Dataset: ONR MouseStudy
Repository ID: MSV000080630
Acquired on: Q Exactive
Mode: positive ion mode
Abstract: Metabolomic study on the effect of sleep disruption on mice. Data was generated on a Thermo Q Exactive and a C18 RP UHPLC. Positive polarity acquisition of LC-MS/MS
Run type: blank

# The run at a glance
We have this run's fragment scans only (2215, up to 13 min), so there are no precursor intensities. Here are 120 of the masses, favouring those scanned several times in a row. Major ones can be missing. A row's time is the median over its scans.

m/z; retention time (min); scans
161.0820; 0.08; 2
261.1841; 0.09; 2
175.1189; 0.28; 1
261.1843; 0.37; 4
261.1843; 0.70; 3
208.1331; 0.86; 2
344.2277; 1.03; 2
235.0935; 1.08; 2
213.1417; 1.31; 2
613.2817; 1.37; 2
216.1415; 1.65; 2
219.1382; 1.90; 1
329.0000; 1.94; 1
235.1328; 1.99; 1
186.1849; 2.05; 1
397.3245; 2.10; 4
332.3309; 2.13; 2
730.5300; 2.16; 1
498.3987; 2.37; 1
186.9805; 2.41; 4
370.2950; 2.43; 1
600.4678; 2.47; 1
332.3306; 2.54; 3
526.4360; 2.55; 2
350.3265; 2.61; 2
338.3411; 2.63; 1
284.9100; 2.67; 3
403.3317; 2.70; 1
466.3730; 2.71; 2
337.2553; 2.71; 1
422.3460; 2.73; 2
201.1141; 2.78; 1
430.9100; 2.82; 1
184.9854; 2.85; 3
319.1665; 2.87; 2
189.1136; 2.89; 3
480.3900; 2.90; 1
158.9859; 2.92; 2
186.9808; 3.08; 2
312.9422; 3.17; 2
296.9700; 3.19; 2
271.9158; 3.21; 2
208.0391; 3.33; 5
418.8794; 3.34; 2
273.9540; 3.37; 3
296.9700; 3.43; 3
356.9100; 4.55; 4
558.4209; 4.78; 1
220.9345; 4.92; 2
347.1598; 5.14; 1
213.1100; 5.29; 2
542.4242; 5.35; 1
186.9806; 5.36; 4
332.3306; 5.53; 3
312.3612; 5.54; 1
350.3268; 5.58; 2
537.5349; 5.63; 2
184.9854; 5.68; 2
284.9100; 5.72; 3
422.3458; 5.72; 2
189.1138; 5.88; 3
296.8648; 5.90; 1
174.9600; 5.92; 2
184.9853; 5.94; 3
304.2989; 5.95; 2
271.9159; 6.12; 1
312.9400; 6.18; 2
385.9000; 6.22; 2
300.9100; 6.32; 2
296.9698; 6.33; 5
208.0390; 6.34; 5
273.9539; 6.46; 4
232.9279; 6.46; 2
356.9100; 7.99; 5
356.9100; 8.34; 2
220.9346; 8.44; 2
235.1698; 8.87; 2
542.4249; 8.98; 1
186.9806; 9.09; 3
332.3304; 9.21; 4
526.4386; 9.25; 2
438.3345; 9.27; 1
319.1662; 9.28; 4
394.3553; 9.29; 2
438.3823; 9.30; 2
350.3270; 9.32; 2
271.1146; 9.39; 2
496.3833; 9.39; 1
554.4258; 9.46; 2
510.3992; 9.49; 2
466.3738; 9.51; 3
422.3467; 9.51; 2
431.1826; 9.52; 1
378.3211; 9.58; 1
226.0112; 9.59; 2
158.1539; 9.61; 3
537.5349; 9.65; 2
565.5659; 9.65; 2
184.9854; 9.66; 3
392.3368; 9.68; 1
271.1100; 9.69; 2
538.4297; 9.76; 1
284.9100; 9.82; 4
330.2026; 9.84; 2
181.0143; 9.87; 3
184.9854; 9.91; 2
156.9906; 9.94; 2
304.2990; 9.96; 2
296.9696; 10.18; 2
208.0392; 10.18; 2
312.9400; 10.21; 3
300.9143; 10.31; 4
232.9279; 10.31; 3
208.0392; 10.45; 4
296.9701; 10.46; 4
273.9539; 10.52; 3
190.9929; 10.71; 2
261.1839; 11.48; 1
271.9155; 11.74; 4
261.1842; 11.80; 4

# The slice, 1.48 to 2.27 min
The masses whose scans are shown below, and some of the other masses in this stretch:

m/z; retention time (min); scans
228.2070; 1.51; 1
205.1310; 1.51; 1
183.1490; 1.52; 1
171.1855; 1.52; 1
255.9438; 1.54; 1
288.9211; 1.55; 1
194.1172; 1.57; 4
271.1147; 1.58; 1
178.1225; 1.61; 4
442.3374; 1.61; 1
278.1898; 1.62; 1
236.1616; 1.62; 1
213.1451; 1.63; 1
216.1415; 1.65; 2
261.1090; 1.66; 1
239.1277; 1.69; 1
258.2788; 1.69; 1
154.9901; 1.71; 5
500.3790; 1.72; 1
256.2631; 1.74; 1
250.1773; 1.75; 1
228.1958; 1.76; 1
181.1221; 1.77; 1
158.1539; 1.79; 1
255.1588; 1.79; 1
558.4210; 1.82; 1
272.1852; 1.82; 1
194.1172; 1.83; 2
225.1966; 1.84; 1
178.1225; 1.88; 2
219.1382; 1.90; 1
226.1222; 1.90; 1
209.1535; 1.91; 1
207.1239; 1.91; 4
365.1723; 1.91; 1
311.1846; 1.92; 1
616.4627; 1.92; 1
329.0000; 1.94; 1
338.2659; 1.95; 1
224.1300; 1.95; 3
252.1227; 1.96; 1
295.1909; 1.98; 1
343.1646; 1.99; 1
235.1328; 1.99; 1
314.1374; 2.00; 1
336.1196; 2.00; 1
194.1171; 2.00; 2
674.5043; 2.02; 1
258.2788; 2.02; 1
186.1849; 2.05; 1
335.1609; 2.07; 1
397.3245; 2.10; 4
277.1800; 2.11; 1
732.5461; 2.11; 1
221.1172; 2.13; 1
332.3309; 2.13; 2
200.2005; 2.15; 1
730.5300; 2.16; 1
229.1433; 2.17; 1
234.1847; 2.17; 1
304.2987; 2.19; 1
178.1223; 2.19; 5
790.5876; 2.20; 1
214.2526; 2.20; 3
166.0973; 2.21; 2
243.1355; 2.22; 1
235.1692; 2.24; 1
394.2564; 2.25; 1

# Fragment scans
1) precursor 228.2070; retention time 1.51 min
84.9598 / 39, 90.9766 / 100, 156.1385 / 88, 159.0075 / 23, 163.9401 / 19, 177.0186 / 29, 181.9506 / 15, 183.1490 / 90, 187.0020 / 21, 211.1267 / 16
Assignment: Ion formula probably C12H26N3O+. The call may need more than this one scan.

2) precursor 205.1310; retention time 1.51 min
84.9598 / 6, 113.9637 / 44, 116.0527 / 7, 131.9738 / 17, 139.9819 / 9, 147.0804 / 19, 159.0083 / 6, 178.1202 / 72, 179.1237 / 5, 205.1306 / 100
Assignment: The ion is C10H18N2NaO+. This ion alone may not settle the call.

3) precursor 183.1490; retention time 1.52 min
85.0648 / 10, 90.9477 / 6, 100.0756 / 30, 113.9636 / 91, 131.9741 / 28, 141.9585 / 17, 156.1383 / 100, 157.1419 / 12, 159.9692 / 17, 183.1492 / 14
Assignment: Ion formula probably C10H19N2O+. The call may need more than this one scan. Much of the strong signal is not assigned to this ion.

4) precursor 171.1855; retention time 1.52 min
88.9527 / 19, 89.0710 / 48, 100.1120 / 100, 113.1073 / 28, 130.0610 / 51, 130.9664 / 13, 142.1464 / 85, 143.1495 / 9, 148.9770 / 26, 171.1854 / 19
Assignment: Ion C10H23N2+, likely [M+H]+ of C10H22N2; structure open.
Ranked candidates for C10H22N2 [M+H]+:
- N,N,N',N'-tetraethylethene-1,2-diamine, CCN(C=CN(CC)CC)CC: 17%
- something else: 83%
Peak assignments:
- 171.1854 precursor
- 113.1073 C6H13N2+ (loss of C4H10)
- 100.1120 C6H14N+ (loss of C4H9N)

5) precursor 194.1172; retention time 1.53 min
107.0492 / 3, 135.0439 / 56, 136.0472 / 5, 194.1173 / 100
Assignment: The ion is C11H16NO2+.
Peak assignments:
- 194.1173 precursor
- 135.0439 C8H7O2+ (loss of C3H9N)
- 107.0492 C7H7O+ (loss of C4H9NO)

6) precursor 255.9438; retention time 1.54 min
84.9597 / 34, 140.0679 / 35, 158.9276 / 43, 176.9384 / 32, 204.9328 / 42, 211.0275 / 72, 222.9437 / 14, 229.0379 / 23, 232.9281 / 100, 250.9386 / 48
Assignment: Reads as inorganic or metal-containing ion.

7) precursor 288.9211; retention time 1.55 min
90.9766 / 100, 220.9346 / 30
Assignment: Reads as inorganic or metal-containing ion.

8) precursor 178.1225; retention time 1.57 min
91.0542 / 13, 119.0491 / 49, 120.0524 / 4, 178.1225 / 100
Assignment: The ion is C11H16NO+.
Peak assignments:
- 178.1225 precursor
- 119.0491 C8H7O+ (loss of C3H9N)
- 91.0542 C7H7+ (loss of C4H9NO)

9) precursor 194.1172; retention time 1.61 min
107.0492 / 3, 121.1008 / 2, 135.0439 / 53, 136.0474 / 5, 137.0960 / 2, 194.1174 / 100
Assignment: The ion is C11H16NO2+.
Peak assignments:
- 194.1174 precursor
- 137.0960 C9H13O+ (loss of C2H3NO)
- 135.0439 C8H7O2+ (loss of C3H9N)
- 107.0492 C7H7O+ (loss of C4H9NO)

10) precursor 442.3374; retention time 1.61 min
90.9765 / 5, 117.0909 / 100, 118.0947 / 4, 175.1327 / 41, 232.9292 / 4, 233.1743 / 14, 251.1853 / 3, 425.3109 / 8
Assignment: Likely PPG (7), CC(O)COC(C)COC(C)COC(C)COC(C)COC(C)COC(C)CO (C21H44O8, [M+NH4]+). Class: Organooxygen compounds.
Ranked candidates for C21H44O8 [M+NH4]+:
- PPG (7), CC(O)COC(C)COC(C)COC(C)COC(C)COC(C)COC(C)CO: 74%
- CC(O)COCC(C)OCC(C)OCC(C)OCC(C)OCC(C)OCC(C)O: 4%
- something else: 22%
Peak assignments:
- 425.3109 C21H45O8+ (loss of NH3)
- 233.1743 C12H25O4+
- 175.1327 C9H19O3+
- 117.0909 C6H13O2+

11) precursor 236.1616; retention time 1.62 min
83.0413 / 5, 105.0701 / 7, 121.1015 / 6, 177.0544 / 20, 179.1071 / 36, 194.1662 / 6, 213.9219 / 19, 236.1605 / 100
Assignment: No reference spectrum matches. No confident formula.

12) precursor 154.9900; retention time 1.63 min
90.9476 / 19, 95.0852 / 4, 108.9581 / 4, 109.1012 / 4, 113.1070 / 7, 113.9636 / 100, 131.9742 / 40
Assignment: Probably not a sample metabolite as such: iron adduct ion, FeC4H7N2O+.

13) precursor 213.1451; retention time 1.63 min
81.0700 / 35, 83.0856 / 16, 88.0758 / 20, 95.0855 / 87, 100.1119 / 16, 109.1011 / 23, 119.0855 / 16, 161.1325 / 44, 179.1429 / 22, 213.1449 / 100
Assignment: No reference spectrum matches. No confident formula.

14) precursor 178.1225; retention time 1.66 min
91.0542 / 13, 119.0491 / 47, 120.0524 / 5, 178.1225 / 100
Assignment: The ion is C11H16NO+.
Ranked candidates for C11H16NO [M]+:
- trimethyl(phenacyl)azanium, C[N+](C)(C)CC(=O)c1ccccc1: 15%
- (2-formylphenyl)methyl-trimethylazanium, C[N+](C)(C)Cc1ccccc1C=O: 5%
- something else: 80%
Peak assignments:
- 178.1225 precursor
- 119.0491 C8H7O+ (loss of C3H9N)
- 91.0542 C7H7+ (loss of C4H9NO)

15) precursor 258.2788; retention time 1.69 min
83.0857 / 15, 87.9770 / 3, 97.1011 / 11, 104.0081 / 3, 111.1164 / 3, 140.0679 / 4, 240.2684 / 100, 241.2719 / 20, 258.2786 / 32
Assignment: Ion C16H36NO+, likely [M+H]+ of C16H35NO; structure open.
Ranked candidates for C16H35NO [M+H]+:
- 1-aminohexadecan-2-ol, CCCCCCCCCCCCCCC(O)CN: 22%
- CCCCCCCCCCCCC(O)CCCN (in silico): 3%
- something else: 75%
Peak assignments:
- 258.2786 precursor
- 240.2684 C16H34N+ (loss of H2O)
- 97.1011 C7H13+
- 83.0857 C6H11+

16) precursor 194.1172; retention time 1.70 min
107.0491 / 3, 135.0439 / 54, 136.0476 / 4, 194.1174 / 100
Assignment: The ion is C11H16NO2+.
Peak assignments:
- 194.1174 precursor
- 135.0439 C8H7O2+ (loss of C3H9N)
- 107.0491 C7H7O+ (loss of C4H9NO)

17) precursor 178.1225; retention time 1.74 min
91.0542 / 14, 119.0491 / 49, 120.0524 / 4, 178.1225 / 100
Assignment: The ion is C11H16NO+.
Peak assignments:
- 178.1225 precursor
- 119.0491 C8H7O+ (loss of C3H9N)
- 91.0542 C7H7+ (loss of C4H9NO)

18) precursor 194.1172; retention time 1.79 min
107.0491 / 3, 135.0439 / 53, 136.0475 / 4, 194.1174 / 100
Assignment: The ion is C11H16NO2+.
Peak assignments:
- 194.1174 precursor
- 135.0439 C8H7O2+ (loss of C3H9N)
- 107.0491 C7H7O+ (loss of C4H9NO)

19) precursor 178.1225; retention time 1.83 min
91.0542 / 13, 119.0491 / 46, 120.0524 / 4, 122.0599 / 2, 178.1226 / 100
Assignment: The ion is C11H16NO+.
Peak assignments:
- 178.1226 precursor
- 122.0599 C7H8NO+ (loss of C4H8)
- 119.0491 C8H7O+ (loss of C3H9N)
- 91.0542 C7H7+ (loss of C4H9NO)

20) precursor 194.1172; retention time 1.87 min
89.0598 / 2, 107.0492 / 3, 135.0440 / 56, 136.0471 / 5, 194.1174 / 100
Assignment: The ion is C11H16NO2+.
Peak assignments:
- 194.1174 precursor
- 135.0440 C8H7O2+ (loss of C3H9N)
- 107.0492 C7H7O+ (loss of C4H9NO)

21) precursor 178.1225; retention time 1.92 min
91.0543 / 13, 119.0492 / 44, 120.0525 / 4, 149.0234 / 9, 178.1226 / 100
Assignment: The ion is C11H16NO+.
Ranked candidates for C11H16NO [M]+:
- trimethyl(phenacyl)azanium, C[N+](C)(C)CC(=O)c1ccccc1: 51%
- something else: 49%
Peak assignments:
- 178.1226 precursor
- 119.0492 C8H7O+ (loss of C3H9N)
- 91.0543 C7H7+ (loss of C4H9NO)

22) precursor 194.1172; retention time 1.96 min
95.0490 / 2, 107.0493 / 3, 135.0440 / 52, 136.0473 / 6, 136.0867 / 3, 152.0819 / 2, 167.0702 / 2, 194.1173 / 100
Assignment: The ion is C11H16NO2+.
Peak assignments:
- 194.1173 precursor
- 135.0440 C8H7O2+ (loss of C3H9N)
- 107.0493 C7H7O+ (loss of C4H9NO)
- 95.0490 C6H7O+ (loss of C5H9NO)

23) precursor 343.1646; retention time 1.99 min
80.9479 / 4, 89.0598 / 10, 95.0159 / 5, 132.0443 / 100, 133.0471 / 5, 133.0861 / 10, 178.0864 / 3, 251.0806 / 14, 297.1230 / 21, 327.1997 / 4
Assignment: [M+H]+ of C19H22N2O4; a weak lead is CCOC(=O)Nc1ccccc1Cc1ccccc1NC(=O)OCC or something close to it. Class: Benzene and substituted derivatives.
Ranked candidates for C19H22N2O4 [M+H]+:
- CCOC(=O)Nc1ccccc1Cc1ccccc1NC(=O)OCC: 32%
- CCOC(=O)Nc1ccc(Cc2ccc(NC(=O)OCC)cc2)cc1: 26%
- CCOC(=O)Nc1ccc(Cc2ccccc2NC(=O)OCC)cc1: 6%
- something else: 36%
Peak assignments:
- 297.1230 C17H17N2O3+ (loss of C2H6O)
- 132.0443 C8H6NO+

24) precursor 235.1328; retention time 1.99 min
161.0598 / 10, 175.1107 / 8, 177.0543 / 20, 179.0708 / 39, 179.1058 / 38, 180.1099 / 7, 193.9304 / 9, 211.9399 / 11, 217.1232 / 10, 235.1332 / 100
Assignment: Ion C14H19O3+, likely [M+H]+ of C14H18O3; structure open.
Peak assignments:
- 235.1332 precursor
- 179.1058 C11H15O2+ (loss of C3H4O)
- 179.0708 C10H11O3+ (loss of C4H8)
- 177.0543 C10H9O3+ (loss of C4H10)
- 175.1107 C12H15O+ (loss of C2H4O2)
- 161.0598 C10H9O2+ (loss of C4H10O)

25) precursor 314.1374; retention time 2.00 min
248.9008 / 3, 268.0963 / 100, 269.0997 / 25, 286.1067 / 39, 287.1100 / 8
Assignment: [M+H]+ of C18H19NO4: Coumarin 314, CCOC(=O)c1cc2cc3c4c(c2oc1=O)CCCN4CCC3. Class: Coumarins and derivatives.
Ranked candidates for C18H19NO4 [M+H]+:
- Coumarin 314, CCOC(=O)c1cc2cc3c4c(c2oc1=O)CCCN4CCC3: 94%
- something else: 6%
Peak assignments:
- 286.1067 C16H16NO4+ (loss of C2H4)
- 268.0963 C16H14NO3+ (loss of C2H6O)

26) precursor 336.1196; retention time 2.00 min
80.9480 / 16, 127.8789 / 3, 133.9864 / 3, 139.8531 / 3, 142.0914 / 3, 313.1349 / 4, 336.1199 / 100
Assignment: Comes out with scan 25, and together they fit one molecule, C18H19NO4, as [M+H]+ there and [M+Na]+ here. So this ion is probably C18H19NNaO4+.

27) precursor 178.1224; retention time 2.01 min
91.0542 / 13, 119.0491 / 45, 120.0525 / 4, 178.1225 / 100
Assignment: The ion is C11H16NO+.
Peak assignments:
- 178.1225 precursor
- 119.0491 C8H7O+ (loss of C3H9N)
- 91.0542 C7H7+ (loss of C4H9NO)

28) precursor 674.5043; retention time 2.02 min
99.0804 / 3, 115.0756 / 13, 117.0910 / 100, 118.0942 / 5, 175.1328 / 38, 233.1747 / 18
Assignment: [M+NH4]+ of C33H68O12; probably PPG (11), CC(O)COC(C)COC(C)COC(C)COC(C)COC(C)COC(C)COC(C)COC(C)COC(C)COC(C)CO or a near isomer. Class: Organooxygen compounds.
Ranked candidates for C33H68O12 [M+NH4]+:
- PPG (11), CC(O)COC(C)COC(C)COC(C)COC(C)COC(C)COC(C)COC(C)COC(C)COC(C)COC(C)CO: 36%
- something else: 64%
Peak assignments:
- 233.1747 C12H25O4+
- 175.1328 C9H19O3+
- 117.0910 C6H13O2+
- 115.0756 C6H11O2+

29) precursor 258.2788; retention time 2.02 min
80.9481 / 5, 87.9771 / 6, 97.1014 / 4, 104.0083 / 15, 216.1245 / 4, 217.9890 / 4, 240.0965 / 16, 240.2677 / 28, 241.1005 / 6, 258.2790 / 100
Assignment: Ion formula probably C16H36NO+. A better scan would help confirm this.

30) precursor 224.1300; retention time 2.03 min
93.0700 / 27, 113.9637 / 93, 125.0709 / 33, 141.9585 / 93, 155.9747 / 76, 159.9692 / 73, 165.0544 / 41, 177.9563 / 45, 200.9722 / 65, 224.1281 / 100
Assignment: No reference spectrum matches. No confident formula.

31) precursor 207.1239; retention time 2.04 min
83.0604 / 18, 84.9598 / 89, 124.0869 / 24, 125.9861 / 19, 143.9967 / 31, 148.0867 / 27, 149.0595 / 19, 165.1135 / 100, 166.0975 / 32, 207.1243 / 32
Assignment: The ion is C10H15N4O+.
Peak assignments:
- 207.1243 precursor
- 166.0975 C8H12N3O+ (loss of C2H3N)
- 165.1135 C8H13N4+ (loss of C2H2O)
- 148.0867 C8H10N3+ (loss of C2H5NO)
- 124.0869 C6H10N3+ (loss of C4H5NO)
- 83.0604 C4H7N2+ (loss of C6H8N2O)

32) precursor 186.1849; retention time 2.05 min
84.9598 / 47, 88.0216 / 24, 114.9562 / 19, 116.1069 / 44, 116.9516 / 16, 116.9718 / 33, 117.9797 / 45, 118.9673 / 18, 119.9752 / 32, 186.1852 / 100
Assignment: Ion C11H24NO+, likely [M+H]+ of C11H23NO; structure open. Much of the strong signal is not assigned to this ion.

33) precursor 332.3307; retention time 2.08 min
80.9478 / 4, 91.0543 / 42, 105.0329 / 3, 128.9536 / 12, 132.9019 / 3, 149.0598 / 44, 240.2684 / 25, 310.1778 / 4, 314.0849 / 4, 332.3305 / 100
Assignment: The ion is C23H42N+. Class: Benzene and substituted derivatives.
Peak assignments:
- 332.3305 precursor
- 240.2684 C16H34N+ (loss of C7H8)
- 91.0543 C7H7+

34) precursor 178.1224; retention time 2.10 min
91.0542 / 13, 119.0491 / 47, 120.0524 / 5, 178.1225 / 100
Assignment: The ion is C11H16NO+.
Peak assignments:
- 178.1225 precursor
- 119.0491 C8H7O+ (loss of C3H9N)
- 91.0542 C7H7+ (loss of C4H9NO)

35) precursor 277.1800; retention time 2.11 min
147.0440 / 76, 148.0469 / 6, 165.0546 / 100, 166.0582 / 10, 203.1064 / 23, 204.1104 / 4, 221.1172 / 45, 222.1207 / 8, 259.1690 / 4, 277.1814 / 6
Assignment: [M+H]+ of C17H24O3; a weak lead is 3,5-Di-tert-butyl-4-hydroxycinnamic acid, (E)-, CC(C)(C)c1cc(C=CC(=O)O)cc(C(C)(C)C)c1O or something close to it. Class: Cinnamic acids and derivatives.
Ranked candidates for C17H24O3 [M+H]+:
- 3,5-Di-tert-butyl-4-hydroxycinnamic acid, (E)-, CC(C)(C)c1cc(C=CC(=O)O)cc(C(C)(C)C)c1O: 41%
- 6,8-ditert-butyl-2-hydroxy-2,3-dihydrochromen-4-one, CC(C)(C)c1cc2c(c(C(C)(C)C)c1)OC(O)CC2=O: 4%
- something else: 55%
Peak assignments:
- 277.1814 precursor
- 221.1172 C13H17O3+ (loss of C4H8)
- 203.1064 C13H15O2+ (loss of C4H10O)
- 165.0546 C9H9O3+ (loss of C8H16)
- 147.0440 C9H7O2+ (loss of C8H18O)

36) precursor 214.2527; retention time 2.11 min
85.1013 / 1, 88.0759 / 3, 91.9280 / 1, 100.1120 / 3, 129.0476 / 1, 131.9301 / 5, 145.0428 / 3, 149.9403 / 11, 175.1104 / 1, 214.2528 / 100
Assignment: Ion formula probably C14H32N+.

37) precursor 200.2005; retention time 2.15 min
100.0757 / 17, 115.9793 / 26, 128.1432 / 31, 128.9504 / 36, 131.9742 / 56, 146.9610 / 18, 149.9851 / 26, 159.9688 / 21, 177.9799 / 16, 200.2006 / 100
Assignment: Ion C12H26NO+, likely [M+H]+ of C12H25NO; structure open.

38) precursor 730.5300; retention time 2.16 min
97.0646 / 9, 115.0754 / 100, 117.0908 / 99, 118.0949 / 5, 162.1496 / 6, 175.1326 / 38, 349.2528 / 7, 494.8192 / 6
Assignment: Ion C36H76NO13+, likely [M+NH4]+ of C36H72O13; structure open.
Ranked candidates for C36H72O13 [M+NH4]+:
- CC(O)COC(C)COC(C)COC(C)COC(C)COC(C)COC(C)COC(C)COC(C)COC(C)COC(C)COCC1CO1 (in silico): 11%
- something else: 89%
Peak assignments:
- 349.2528 C25H33O+
- 175.1326 C9H19O3+
- 162.1496 C8H20NO2+
- 117.0908 C6H13O2+
- 115.0754 C6H11O2+
- 97.0646 C6H9O+

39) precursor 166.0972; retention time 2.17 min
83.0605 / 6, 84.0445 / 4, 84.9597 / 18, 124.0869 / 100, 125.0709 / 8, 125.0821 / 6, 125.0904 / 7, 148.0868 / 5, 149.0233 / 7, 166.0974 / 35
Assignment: Ion C8H12N3O+, likely [M+H]+ of C8H11N3O; structure open.
Ranked candidates for C8H11N3O [M+H]+:
- N-(2,4-diaminophenyl)acetamide, CC(=O)Nc1ccc(N)cc1N: 5%
- CC(=O)Nc1cnc(C)nc1C (in silico): 5%
- N-(2,5-dimethylpyrimidin-4-yl)acetamide, CC(=O)Nc1nc(C)ncc1C (in silico): 3%
- something else: 87%
Peak assignments:
- 166.0974 precursor
- 148.0868 C8H10N3+ (loss of H2O)
- 125.0709 C6H9N2O+ (loss of C2H3N)
- 124.0869 C6H10N3+ (loss of C2H2O)
- 83.0605 C4H7N2+ (loss of C4H5NO)

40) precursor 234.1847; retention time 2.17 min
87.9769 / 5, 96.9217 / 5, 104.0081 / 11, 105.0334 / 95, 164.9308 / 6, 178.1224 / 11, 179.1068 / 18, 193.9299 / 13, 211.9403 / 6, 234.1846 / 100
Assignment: Ion C15H24NO+, likely [M+H]+ of C15H23NO; structure open. Class: Benzene and substituted derivatives.
Ranked candidates for C15H23NO [M+H]+:
- N,N-dibutylbenzamide, CCCCN(CCCC)C(=O)c1ccccc1: 24%
- N,N-bis(2-methylpropyl)benzamide, CC(C)CN(CC(C)C)C(=O)c1ccccc1: 4%
- N-octylbenzamide, CCCCCCCCNC(=O)c1ccccc1: 3%
- something else: 69%
Peak assignments:
- 234.1846 precursor
- 178.1224 C11H16NO+ (loss of C4H8)
- 105.0334 C7H5O+ (loss of C8H19N)

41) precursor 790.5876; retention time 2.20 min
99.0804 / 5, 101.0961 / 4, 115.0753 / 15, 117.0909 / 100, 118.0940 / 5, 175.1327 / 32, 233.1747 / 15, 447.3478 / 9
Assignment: [M+NH4]+ of C39H80O14; a weak lead is CC(O)COC(C)COC(C)COC(C)COC(C)COC(C)COC(C)COC(C)COC(C)COC(C)COC(C)COC(C)COC(C)CO or something close to it. Class: Organooxygen compounds.
Ranked candidates for C39H80O14 [M+NH4]+:
- CC(O)COC(C)COC(C)COC(C)COC(C)COC(C)COC(C)COC(C)COC(C)COC(C)COC(C)COC(C)COC(C)CO: 47%
- something else: 53%
Peak assignments:
- 233.1747 C12H25O4+
- 175.1327 C9H19O3+
- 117.0909 C6H13O2+
- 115.0753 C6H11O2+
- 99.0804 C6H11O+

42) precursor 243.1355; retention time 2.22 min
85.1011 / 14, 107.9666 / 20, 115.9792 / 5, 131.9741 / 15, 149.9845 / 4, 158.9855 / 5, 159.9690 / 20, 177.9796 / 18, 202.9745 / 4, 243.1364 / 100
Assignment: Ion formula probably C14H20NaO2+. This ion alone may not settle the call.

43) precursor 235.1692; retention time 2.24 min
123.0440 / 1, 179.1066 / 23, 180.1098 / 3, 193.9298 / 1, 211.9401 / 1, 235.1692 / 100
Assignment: Likely 3,5-Ditert-butyl-4-hydroxybenzaldehyde, CC(C)(C)c1cc(C=O)cc(C(C)(C)C)c1O (C15H22O2, [M+H]+).
Ranked candidates for C15H22O2 [M+H]+:
- 3,5-Ditert-butyl-4-hydroxybenzaldehyde, CC(C)(C)c1cc(C=O)cc(C(C)(C)C)c1O: 70%
- 3,5-Di-tert-butylsalicylaldehyde, CC(C)(C)c1cc(C=O)c(O)c(C(C)(C)C)c1: 5%
- something else: 25%
Peak assignments:
- 235.1692 precursor
- 179.1066 C11H15O2+ (*c1cc(C=O)cc(C(C)(C)C)c1O)
- 123.0440 C7H7O2+ (loss of C8H16)

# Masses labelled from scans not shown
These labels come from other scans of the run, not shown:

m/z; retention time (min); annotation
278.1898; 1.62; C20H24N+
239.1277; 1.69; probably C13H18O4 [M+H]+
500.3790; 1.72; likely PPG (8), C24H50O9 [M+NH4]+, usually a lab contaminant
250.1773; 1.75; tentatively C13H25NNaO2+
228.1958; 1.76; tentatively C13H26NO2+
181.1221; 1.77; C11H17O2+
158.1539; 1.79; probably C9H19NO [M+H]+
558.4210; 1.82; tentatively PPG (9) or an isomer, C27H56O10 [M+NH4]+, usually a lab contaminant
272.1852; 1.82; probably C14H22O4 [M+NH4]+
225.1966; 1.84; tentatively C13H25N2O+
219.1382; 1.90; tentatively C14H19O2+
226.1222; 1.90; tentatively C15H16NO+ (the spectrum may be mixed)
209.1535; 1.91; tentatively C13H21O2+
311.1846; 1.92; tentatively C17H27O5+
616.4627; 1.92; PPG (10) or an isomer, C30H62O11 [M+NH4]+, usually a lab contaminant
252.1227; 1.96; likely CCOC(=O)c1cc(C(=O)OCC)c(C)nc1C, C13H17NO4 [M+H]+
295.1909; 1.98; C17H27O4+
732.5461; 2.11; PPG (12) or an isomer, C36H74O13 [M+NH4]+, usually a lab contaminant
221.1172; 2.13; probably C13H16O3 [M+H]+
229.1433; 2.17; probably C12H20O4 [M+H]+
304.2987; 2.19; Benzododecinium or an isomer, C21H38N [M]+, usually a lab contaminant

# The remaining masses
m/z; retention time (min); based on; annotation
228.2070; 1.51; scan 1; tentatively C12H26N3O+
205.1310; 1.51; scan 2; probably C10H18N2NaO+
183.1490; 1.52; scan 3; tentatively C10H19N2O+ (the spectrum may be mixed)
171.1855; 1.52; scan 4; probably C10H22N2 [M+H]+
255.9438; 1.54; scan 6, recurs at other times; probably an inorganic or metal-containing ion (perhaps background, or a peak's tail)
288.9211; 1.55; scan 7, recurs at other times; probably an inorganic or metal-containing ion (perhaps background, or a peak's tail)
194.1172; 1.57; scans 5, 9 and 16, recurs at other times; C11H16NO2+ (perhaps background, or a peak's tail)
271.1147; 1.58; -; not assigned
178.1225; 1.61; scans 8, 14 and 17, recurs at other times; C11H16NO+ (perhaps background, or a peak's tail)
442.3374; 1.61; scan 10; likely PPG (7), C21H44O8 [M+NH4]+, usually a lab contaminant
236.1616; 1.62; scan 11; not assigned
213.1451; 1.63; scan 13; not assigned
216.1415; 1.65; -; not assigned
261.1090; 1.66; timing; probably [M+Na]+ of the molecule that gives 239.1277 (C13H18O4)
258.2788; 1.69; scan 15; probably C16H35NO [M+H]+
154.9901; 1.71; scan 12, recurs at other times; probably an iron adduct ion (perhaps background, or a peak's tail)
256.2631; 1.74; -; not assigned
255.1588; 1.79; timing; probably [M+H]+ of the molecule that gives 272.1852 (C14H22O4)
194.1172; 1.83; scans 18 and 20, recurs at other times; C11H16NO2+ (perhaps background, or a peak's tail)
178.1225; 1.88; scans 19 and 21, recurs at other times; C11H16NO+ (perhaps background, or a peak's tail)
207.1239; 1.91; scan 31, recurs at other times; C10H15N4O+ (perhaps background, or a peak's tail)
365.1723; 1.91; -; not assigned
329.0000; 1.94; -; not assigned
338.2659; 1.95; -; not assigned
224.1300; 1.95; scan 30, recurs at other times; not assigned (perhaps background, or a peak's tail)
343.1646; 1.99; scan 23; tentatively CCOC(=O)Nc1ccccc1Cc1ccccc1NC(=O)OCC or an isomer, C19H22N2O4 [M+H]+, usually a lab contaminant
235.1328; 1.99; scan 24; probably C14H18O3 [M+H]+
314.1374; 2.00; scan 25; Coumarin 314, C18H19NO4 [M+H]+, usually a lab contaminant
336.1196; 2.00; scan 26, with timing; probably [M+Na]+ of the molecule that gives 314.1374 (Coumarin 314), usually a lab contaminant
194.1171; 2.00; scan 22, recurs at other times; C11H16NO2+ (perhaps background, or a peak's tail)
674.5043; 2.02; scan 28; likely PPG (11) or an isomer, C33H68O12 [M+NH4]+, usually a lab contaminant
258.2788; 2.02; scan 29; tentatively C16H36NO+
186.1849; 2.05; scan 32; probably C11H23NO [M+H]+ (the spectrum may be mixed)
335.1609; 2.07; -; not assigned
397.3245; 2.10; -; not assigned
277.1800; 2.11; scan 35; tentatively 3,5-Di-tert-butyl-4-hydroxycinnamic acid, (E)- or an isomer, C17H24O3 [M+H]+, usually a lab contaminant
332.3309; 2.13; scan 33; C23H42N+
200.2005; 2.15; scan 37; probably C12H25NO [M+H]+
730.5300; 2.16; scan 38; probably C36H72O13 [M+NH4]+
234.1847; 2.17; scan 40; probably C15H23NO [M+H]+
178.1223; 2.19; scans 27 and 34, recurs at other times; C11H16NO+ (perhaps background, or a peak's tail)
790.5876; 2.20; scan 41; tentatively CC(O)COC(C)COC(C)COC(C)COC(C)COC(C)COC(C)COC(C)COC(C)COC(C)COC(C)COC(C)COC(C)CO or an isomer, C39H80O14 [M+NH4]+, usually a lab contaminant
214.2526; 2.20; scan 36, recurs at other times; tentatively C14H32N+ (perhaps background, or a peak's tail)
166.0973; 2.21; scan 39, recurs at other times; probably C8H11N3O [M+H]+ (perhaps background, or a peak's tail)
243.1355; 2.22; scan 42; tentatively C14H20NaO2+
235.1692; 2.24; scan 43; likely 3,5-Ditert-butyl-4-hydroxybenzaldehyde, C15H22O2 [M+H]+, usually a lab contaminant
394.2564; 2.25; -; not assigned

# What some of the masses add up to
- At 1.69 min, 2 masses probably come from one molecule, C13H18O4: 239.1277 [M+H]+ and 261.1090 [M+Na]+.
- At 1.82 min, 2 masses probably come from one molecule, C14H22O4: 272.1852 [M+NH4]+ and 255.1588 [M+H]+.
- At 2.00 min, 2 masses probably come from one molecule, Coumarin 314 (C18H19NO4), usually a lab contaminant: 314.1374 [M+H]+ and 336.1196 [M+Na]+.